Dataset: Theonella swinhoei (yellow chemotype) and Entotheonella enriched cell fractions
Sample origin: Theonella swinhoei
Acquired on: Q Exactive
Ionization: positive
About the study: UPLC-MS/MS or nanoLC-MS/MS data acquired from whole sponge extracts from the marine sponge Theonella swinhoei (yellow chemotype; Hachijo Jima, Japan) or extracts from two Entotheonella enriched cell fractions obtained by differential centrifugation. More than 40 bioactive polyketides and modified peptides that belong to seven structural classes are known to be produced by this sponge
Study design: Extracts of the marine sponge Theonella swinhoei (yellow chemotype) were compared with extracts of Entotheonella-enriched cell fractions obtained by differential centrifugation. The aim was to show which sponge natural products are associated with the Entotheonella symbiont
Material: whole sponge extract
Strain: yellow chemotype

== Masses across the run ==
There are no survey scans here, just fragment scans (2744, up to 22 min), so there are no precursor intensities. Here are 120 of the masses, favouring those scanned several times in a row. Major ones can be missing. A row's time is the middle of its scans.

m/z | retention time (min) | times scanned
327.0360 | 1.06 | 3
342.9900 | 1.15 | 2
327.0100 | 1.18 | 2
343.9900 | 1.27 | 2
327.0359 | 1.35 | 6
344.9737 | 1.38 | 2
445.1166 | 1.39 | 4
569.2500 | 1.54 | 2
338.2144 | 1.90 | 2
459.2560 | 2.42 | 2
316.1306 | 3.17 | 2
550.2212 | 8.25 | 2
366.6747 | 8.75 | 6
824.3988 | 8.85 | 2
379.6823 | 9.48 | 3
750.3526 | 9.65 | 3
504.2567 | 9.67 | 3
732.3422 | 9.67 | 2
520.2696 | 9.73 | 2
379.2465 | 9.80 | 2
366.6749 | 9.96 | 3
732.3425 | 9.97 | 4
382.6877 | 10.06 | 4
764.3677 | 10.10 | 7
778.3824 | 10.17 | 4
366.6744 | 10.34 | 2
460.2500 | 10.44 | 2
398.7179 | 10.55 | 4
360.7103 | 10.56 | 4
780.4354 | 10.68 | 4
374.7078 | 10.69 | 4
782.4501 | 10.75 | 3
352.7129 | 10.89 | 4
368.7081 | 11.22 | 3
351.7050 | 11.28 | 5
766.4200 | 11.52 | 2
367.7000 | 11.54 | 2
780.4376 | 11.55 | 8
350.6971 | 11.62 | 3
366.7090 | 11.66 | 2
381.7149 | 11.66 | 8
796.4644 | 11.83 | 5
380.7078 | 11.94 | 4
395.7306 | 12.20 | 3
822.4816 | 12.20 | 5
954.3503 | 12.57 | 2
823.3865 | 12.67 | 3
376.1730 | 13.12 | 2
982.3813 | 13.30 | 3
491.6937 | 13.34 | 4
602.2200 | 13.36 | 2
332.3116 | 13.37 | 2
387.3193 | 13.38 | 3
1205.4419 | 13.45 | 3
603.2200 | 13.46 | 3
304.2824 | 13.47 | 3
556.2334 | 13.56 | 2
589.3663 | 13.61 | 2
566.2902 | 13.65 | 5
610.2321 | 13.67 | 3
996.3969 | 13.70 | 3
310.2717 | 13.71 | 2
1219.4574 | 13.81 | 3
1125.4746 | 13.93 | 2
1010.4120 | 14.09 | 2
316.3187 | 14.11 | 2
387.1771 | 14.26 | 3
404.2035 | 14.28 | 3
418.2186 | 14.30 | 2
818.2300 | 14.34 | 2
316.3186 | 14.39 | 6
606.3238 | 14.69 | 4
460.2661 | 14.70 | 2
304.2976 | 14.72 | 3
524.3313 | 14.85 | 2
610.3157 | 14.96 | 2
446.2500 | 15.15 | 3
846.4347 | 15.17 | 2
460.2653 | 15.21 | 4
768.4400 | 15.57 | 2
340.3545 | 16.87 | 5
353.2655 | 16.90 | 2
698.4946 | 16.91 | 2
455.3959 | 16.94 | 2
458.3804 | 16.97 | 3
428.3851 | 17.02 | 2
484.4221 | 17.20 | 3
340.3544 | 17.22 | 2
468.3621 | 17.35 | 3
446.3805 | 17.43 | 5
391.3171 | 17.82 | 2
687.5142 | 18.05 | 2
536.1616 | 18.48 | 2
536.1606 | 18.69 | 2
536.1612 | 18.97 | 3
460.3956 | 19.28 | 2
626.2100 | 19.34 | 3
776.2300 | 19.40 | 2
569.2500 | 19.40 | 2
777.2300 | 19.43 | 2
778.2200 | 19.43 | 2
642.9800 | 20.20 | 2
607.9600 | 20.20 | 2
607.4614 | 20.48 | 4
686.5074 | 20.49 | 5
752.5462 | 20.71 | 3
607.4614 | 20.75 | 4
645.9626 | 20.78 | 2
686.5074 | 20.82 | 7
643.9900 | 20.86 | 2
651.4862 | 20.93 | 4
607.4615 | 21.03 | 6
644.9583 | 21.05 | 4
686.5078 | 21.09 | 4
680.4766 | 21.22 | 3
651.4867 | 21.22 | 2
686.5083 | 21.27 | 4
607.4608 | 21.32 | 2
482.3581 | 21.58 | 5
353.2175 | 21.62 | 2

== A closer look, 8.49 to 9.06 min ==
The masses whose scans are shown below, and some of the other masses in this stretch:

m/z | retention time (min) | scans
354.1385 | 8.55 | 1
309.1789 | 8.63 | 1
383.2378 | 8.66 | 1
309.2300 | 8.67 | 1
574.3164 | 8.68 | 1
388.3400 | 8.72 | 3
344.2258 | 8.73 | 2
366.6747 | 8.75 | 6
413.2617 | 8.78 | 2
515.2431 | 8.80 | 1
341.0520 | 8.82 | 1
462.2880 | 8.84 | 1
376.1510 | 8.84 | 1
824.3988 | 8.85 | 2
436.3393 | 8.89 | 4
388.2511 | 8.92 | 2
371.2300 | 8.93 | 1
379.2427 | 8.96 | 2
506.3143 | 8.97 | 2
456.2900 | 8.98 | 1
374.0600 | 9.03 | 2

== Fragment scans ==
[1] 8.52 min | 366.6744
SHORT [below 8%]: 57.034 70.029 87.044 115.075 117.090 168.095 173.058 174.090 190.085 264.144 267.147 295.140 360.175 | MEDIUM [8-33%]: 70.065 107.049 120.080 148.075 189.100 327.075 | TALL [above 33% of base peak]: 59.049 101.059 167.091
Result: Fragments with one fitting formula: 120.080 C8H10N+, 117.090 C6H13O2+, 115.075 C6H11O2+, 107.049 C7H7O+, 101.059 C5H9O2+, 87.044 C4H7O2+, 70.065 C4H8N+, 59.049 C3H7O+. Often a marker: 120.080 (phenylalanine immonium); isomers are possible. No confident formula. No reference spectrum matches.

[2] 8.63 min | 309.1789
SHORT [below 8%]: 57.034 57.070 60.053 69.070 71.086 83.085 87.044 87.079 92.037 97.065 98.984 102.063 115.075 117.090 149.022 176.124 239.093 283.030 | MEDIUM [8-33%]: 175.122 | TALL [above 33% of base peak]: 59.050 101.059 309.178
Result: Fragments with one fitting formula: 117.090 C6H13O2+, 115.075 C6H11O2+, 101.059 C5H9O2+, 87.044 C4H7O2+. No confident formula. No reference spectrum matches.

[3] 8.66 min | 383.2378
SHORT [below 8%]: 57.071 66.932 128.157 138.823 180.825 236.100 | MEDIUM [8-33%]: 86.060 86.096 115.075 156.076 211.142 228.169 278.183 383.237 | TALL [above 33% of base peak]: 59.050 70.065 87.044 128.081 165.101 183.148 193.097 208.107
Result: Fragments with one fitting formula: 156.076 C6H10N3O2+, 128.081 C5H10N3O+, 115.075 C6H11O2+, 87.044 C4H7O2+, 86.096 C5H12N+, 86.060 C4H8NO+, 70.065 C4H8N+. Often a marker: 70.065 (proline immonium); isomers are possible. No confident formula. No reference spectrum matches.

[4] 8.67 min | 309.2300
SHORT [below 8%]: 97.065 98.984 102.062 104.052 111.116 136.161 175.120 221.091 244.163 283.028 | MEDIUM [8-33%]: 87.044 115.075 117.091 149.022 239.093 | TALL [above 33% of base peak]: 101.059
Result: Fragments with one fitting formula: 117.091 C6H13O2+, 101.059 C5H9O2+, 87.044 C4H7O2+. No confident formula. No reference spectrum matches.

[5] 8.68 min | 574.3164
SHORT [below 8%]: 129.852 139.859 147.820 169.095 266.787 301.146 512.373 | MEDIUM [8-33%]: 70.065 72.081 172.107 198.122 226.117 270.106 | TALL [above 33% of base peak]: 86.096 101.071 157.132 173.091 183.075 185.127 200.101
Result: Fragments with one fitting formula: 173.091 C7H13N2O3+, 172.107 C7H14N3O2+, 101.071 C4H9N2O+, 86.096 C5H12N+, 72.081 C4H10N+, 70.065 C4H8N+. Often a marker: 86.096 (leucine or isoleucine immonium), 70.065 (proline immonium); isomers are possible. No confident formula. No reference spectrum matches.

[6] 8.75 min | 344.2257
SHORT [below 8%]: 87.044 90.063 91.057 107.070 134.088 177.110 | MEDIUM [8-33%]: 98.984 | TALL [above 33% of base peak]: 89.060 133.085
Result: [M+NH4]+ of C14H30O8, probably heptaethylene glycol, OCCOCCOCCOCCOCCOCCOCCO. Likely class: Organooxygen compounds.
Peak assignments: 133.085: C6H13O3+ (piece *CCOCCOCCO) | 107.070: C4H11O3+ (piece *OCCOCCO) | 89.060: C4H9O2+ (piece *CCOCCO)
Possible structures for C14H30O8 [M+NH4]+ (probability): heptaethylene glycol, OCCOCCOCCOCCOCCOCCOCCO (0.71) | other (0.29)

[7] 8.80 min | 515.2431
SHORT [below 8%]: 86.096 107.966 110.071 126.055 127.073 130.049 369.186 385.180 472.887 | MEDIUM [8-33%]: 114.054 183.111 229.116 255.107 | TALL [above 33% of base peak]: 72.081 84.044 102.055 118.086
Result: Fragments with one fitting formula: 130.049 C5H8NO3+, 126.055 C6H8NO2+, 118.086 C5H12NO2+, 114.054 C5H8NO2+, 110.071 C5H8N3+, 102.055 C4H8NO2+, 86.096 C5H12N+, 84.044 C4H6NO+, 72.081 C4H10N+. Often a marker: 84.044 (glutamate or glutamine fragment); isomers are possible. No confident formula. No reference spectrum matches.

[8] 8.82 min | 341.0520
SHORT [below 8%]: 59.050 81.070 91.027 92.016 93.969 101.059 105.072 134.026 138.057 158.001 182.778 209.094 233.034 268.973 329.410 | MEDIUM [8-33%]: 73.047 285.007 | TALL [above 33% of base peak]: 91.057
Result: Ranked ion formulas (unconfirmed): C12H13N4O6S+, score 0.17. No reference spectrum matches.

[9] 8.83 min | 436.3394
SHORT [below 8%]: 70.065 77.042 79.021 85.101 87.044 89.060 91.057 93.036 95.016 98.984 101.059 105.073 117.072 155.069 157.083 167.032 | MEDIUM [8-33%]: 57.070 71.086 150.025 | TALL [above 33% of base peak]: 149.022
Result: C26H46NO4+; most likely C26H42O4 as [M+NH4]+. No structure assigned.
Peak assignments: 167.032: C8H7O4+ | 149.022: C8H5O3+ | 101.059: C5H9O2+ | 85.101: C6H13+ | 71.086: C5H11+ | 57.070: C4H9+
Possible structures for C26H42O4 [M+NH4]+ (probability): Dinonyl phthalate, CCCCCCCCCOC(=O)c1ccccc1C(=O)OCCCCCCCCC (0.11) | Octyl decyl phthalate, CCCCCCCCCCOC(=O)c1ccccc1C(=O)OCCCCCCCC (0.05) | 1-O-heptyl 2-O-undecyl benzene-1,2-dicarboxylate, CCCCCCCCCCCOC(=O)c1ccccc1C(=O)OCCCCCCC (0.04) | bis(2-ethylheptyl) benzene-1,2-dicarboxylate, CCCCCC(CC)COC(=O)c1ccccc1C(=O)OCC(CC)CCCCC (0.03) | other (0.77)

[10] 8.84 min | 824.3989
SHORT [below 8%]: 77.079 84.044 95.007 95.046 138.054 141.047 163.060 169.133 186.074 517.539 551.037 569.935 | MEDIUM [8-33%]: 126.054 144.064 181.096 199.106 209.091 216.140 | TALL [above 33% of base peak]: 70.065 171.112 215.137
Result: Fragments with one fitting formula: 169.133 C9H17N2O+, 138.054 C7H8NO2+, 126.054 C6H8NO2+, 70.065 C4H8N+. Often a marker: 70.065 (proline immonium); isomers are possible. No confident formula. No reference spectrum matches.

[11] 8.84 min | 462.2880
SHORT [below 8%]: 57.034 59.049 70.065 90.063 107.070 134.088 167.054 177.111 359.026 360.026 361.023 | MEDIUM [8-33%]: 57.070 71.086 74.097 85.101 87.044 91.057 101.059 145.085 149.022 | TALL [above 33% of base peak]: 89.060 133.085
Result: C19H44NO11+; most likely C19H40O11 as [M+NH4]+. No structure assigned. Likely class: Glycerolipids.
Peak assignments: 177.111: C8H17O4+ | 167.054: C5H11O6+ | 149.022: C8H5O3+ | 145.085: C7H13O3+ | 133.085: C6H13O3+ | 101.059: C5H9O2+ | 89.060: C4H9O2+ | 87.044: C4H7O2+ | 85.101: C6H13+ | 71.086: C5H11+ | 57.070: C4H9+ | 57.034: C3H5O+
Possible structures for C19H40O11 [M+NH4]+ (probability): OCCOCCOCCOCCOCC(O)COCCOCCOCCOCCO (in silico) (0.06) | OCCOCCOCCOCCOCCOCC(O)COCCOCCOCCO (in silico) (0.05) | other (0.89)

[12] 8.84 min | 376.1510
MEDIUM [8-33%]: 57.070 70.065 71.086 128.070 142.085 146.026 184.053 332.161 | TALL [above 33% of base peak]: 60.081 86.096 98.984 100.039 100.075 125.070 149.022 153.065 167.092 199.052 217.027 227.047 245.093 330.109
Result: Neutral losses: C2H6O to 330.109. Fragments with one fitting formula: 167.092 C7H11N4O+, 142.085 C7H12NO2+, 128.070 C6H10NO2+, 125.070 C6H9N2O+, 100.075 C5H10NO+, 100.039 C4H6NO2+, 86.096 C5H12N+, 70.065 C4H8N+, 60.081 C3H10N+. Often a marker: 86.096 (leucine or isoleucine immonium), 70.065 (proline immonium); isomers are possible. No confident formula. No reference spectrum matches.

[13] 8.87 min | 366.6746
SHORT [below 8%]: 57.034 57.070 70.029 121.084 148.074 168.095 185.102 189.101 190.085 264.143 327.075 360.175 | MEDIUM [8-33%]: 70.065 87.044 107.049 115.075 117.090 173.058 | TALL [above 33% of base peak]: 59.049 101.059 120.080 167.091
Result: Fragments with one fitting formula: 120.080 C8H10N+, 117.090 C6H13O2+, 115.075 C6H11O2+, 107.049 C7H7O+, 101.059 C5H9O2+, 87.044 C4H7O2+, 70.065 C4H8N+, 59.049 C3H7O+. Often a marker: 120.080 (phenylalanine immonium); isomers are possible. No confident formula. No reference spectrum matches.

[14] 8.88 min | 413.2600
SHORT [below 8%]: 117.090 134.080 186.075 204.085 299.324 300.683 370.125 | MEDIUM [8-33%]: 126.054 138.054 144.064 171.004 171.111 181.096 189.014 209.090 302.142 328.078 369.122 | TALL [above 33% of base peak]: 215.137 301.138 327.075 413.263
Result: Fragments with one fitting formula: 144.064 C6H10NO3+, 134.080 C5H12NO3+, 126.054 C6H8NO2+, 117.090 C6H13O2+. No confident formula. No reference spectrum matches.

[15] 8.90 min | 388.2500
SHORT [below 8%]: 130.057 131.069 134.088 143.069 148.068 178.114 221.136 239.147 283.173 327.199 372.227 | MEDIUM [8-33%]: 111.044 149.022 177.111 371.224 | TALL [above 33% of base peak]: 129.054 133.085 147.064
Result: Tentatively Octaethylene glycol, OCCOCCOCCOCCOCCOCCOCCOCCO (C16H34O9, [M+NH4]+). A better scan would help confirm this.
Peak assignments: 177.111: C8H17O4+ | 149.022: C8H5O3+ | 147.064: C6H11O4+ | 133.085: C6H13O3+ | 129.054: C6H9O3+ | 111.044: C6H7O2+
Possible structures for C16H34O9 [M+NH4]+ (probability): Octaethylene glycol, OCCOCCOCCOCCOCCOCCOCCOCCO (0.63) | other (0.37)

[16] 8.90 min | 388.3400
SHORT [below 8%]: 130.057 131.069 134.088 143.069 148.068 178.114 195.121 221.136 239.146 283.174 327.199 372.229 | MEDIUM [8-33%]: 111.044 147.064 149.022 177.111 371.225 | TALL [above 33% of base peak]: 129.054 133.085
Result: Tentatively Di(2-ethylhexyl) adipate, CCCCC(CC)COC(=O)CCCCC(=O)OCC(CC)CCCC (C22H42O4, [M+NH4]+). Likely class: Fatty Acyls.
Peak assignments: 147.064: C6H11O4+ | 129.054: C6H9O3+ | 111.044: C6H7O2+
Possible structures for C22H42O4 [M+NH4]+ (probability): Di(2-ethylhexyl) adipate, CCCCC(CC)COC(=O)CCCCC(=O)OCC(CC)CCCC (0.53) | Dioctyl adipate, CCCCCCCCOC(=O)CCCCC(=O)OCCCCCCCC (0.22) | other (0.25)

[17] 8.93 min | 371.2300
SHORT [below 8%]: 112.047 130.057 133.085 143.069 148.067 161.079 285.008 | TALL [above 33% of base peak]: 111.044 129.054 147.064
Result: Fragments with one fitting formula: 129.054 C6H9O3+, 111.044 C6H7O2+. Ranked ion formulas (unconfirmed): C18H37NaO4P+, score 0.23. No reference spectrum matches.

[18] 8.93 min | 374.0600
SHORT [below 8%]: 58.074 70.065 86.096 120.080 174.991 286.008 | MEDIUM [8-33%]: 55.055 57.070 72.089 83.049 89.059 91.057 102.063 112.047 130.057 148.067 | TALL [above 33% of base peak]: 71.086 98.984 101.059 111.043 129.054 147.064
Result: Fragments with one fitting formula: 129.054 C6H9O3+, 111.043 C6H7O2+, 101.059 C5H9O2+, 89.059 C4H9O2+, 83.049 C5H7O+, 71.086 C5H11+. Ranked ion formulas (unconfirmed): C14H17NO9P+, score 0.31. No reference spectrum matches.

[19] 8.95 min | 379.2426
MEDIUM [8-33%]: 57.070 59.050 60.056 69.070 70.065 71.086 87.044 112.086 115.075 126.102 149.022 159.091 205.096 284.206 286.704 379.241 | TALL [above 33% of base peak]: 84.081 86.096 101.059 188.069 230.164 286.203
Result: Fragments with one fitting formula: 159.091 C10H11N2+, 126.102 C6H12N3+, 115.075 C6H11O2+, 112.086 C5H10N3+, 101.059 C5H9O2+, 87.044 C4H7O2+, 86.096 C5H12N+, 84.081 C5H10N+, 71.086 C5H11+, 70.065 C4H8N+, 69.070 C5H9+. Often a marker: 159.091 (tryptophan immonium), 86.096 (leucine or isoleucine immonium), 84.081 (lysine or pipecolate immonium); isomers are possible. Ranked ion formulas (unconfirmed): C18H31N6O3+, score 0.13. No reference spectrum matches.

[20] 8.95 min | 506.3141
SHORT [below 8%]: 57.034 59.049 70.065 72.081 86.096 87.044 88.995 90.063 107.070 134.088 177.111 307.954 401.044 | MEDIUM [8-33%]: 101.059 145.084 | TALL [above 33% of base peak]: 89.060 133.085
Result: C21H48NO12+; most likely C21H44O12 as [M+NH4]+. No structure assigned.
Peak assignments: 177.111: C8H17O4+ | 145.084: C7H13O3+ | 133.085: C6H13O3+ | 101.059: C5H9O2+ | 89.060: C4H9O2+ | 87.044: C4H7O2+ | 57.034: C3H5O+
Possible structures for C21H44O12 [M+NH4]+ (probability): OCCOCCOCCOCCOCCOCC(O)COCCOCCOCCOCCO (in silico) (0.06) | OCCOCCOCCOCCOCCOCCOCC(O)COCCOCCOCCO (in silico) (0.06) | other (0.88)

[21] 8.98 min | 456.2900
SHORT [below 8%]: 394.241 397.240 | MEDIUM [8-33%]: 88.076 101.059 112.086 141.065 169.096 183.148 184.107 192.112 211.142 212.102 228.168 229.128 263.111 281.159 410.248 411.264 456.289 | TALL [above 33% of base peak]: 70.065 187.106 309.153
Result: C20H38N7O5+; most likely C20H37N7O5 as [M+H]+. No structure assigned. Likely class: Polypeptides.
Peak assignments: 456.289: precursor | 410.248: C18H32N7O4+ loss of C2H6O | 281.159: C13H21N4O3+ loss of C7H17N3O2 | 229.128: C9H17N4O3+ | 212.102: C9H14N3O3+ | 211.142: C11H19N2O2+ | 192.112: C10H14N3O+ | 187.106: C8H15N2O3+ | 184.107: C8H14N3O2+ | 183.148: C10H19N2O+ | 169.096: C8H13N2O2+ | 141.065: C6H9N2O2+ | 112.086: C5H10N3+ | 101.059: C5H9O2+ | 88.076: C4H10NO+ | 70.065: C4H8N+

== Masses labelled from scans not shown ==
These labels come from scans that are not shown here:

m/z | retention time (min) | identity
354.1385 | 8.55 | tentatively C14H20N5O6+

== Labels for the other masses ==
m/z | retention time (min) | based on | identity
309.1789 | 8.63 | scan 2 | unassigned
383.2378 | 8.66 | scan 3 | unassigned
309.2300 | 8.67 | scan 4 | unassigned
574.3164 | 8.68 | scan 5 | unassigned
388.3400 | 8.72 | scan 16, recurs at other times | tentatively Di(2-ethylhexyl) adipate, C22H42O4 [M+NH4]+, usually a lab contaminant (perhaps background, or a peak's tail)
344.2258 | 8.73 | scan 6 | likely heptaethylene glycol, C14H30O8 [M+NH4]+, usually a lab contaminant
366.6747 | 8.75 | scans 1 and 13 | unassigned
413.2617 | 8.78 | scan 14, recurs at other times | unassigned (perhaps background, or a peak's tail)
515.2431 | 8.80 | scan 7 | unassigned
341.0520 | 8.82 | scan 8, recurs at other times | unassigned (perhaps background, or a peak's tail)
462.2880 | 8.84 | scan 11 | probably C19H40O11 [M+NH4]+
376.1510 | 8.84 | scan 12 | unassigned
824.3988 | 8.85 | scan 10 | unassigned
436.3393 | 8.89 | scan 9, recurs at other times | probably C26H42O4 [M+NH4]+ (perhaps background, or a peak's tail)
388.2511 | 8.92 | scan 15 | tentatively Octaethylene glycol, C16H34O9 [M+NH4]+, usually a lab contaminant
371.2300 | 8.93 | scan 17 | unassigned
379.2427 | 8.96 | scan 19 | unassigned
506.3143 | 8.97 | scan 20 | probably C21H44O12 [M+NH4]+
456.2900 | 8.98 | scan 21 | probably C20H37N7O5 [M+H]+
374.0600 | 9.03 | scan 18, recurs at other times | unassigned (perhaps background, or a peak's tail)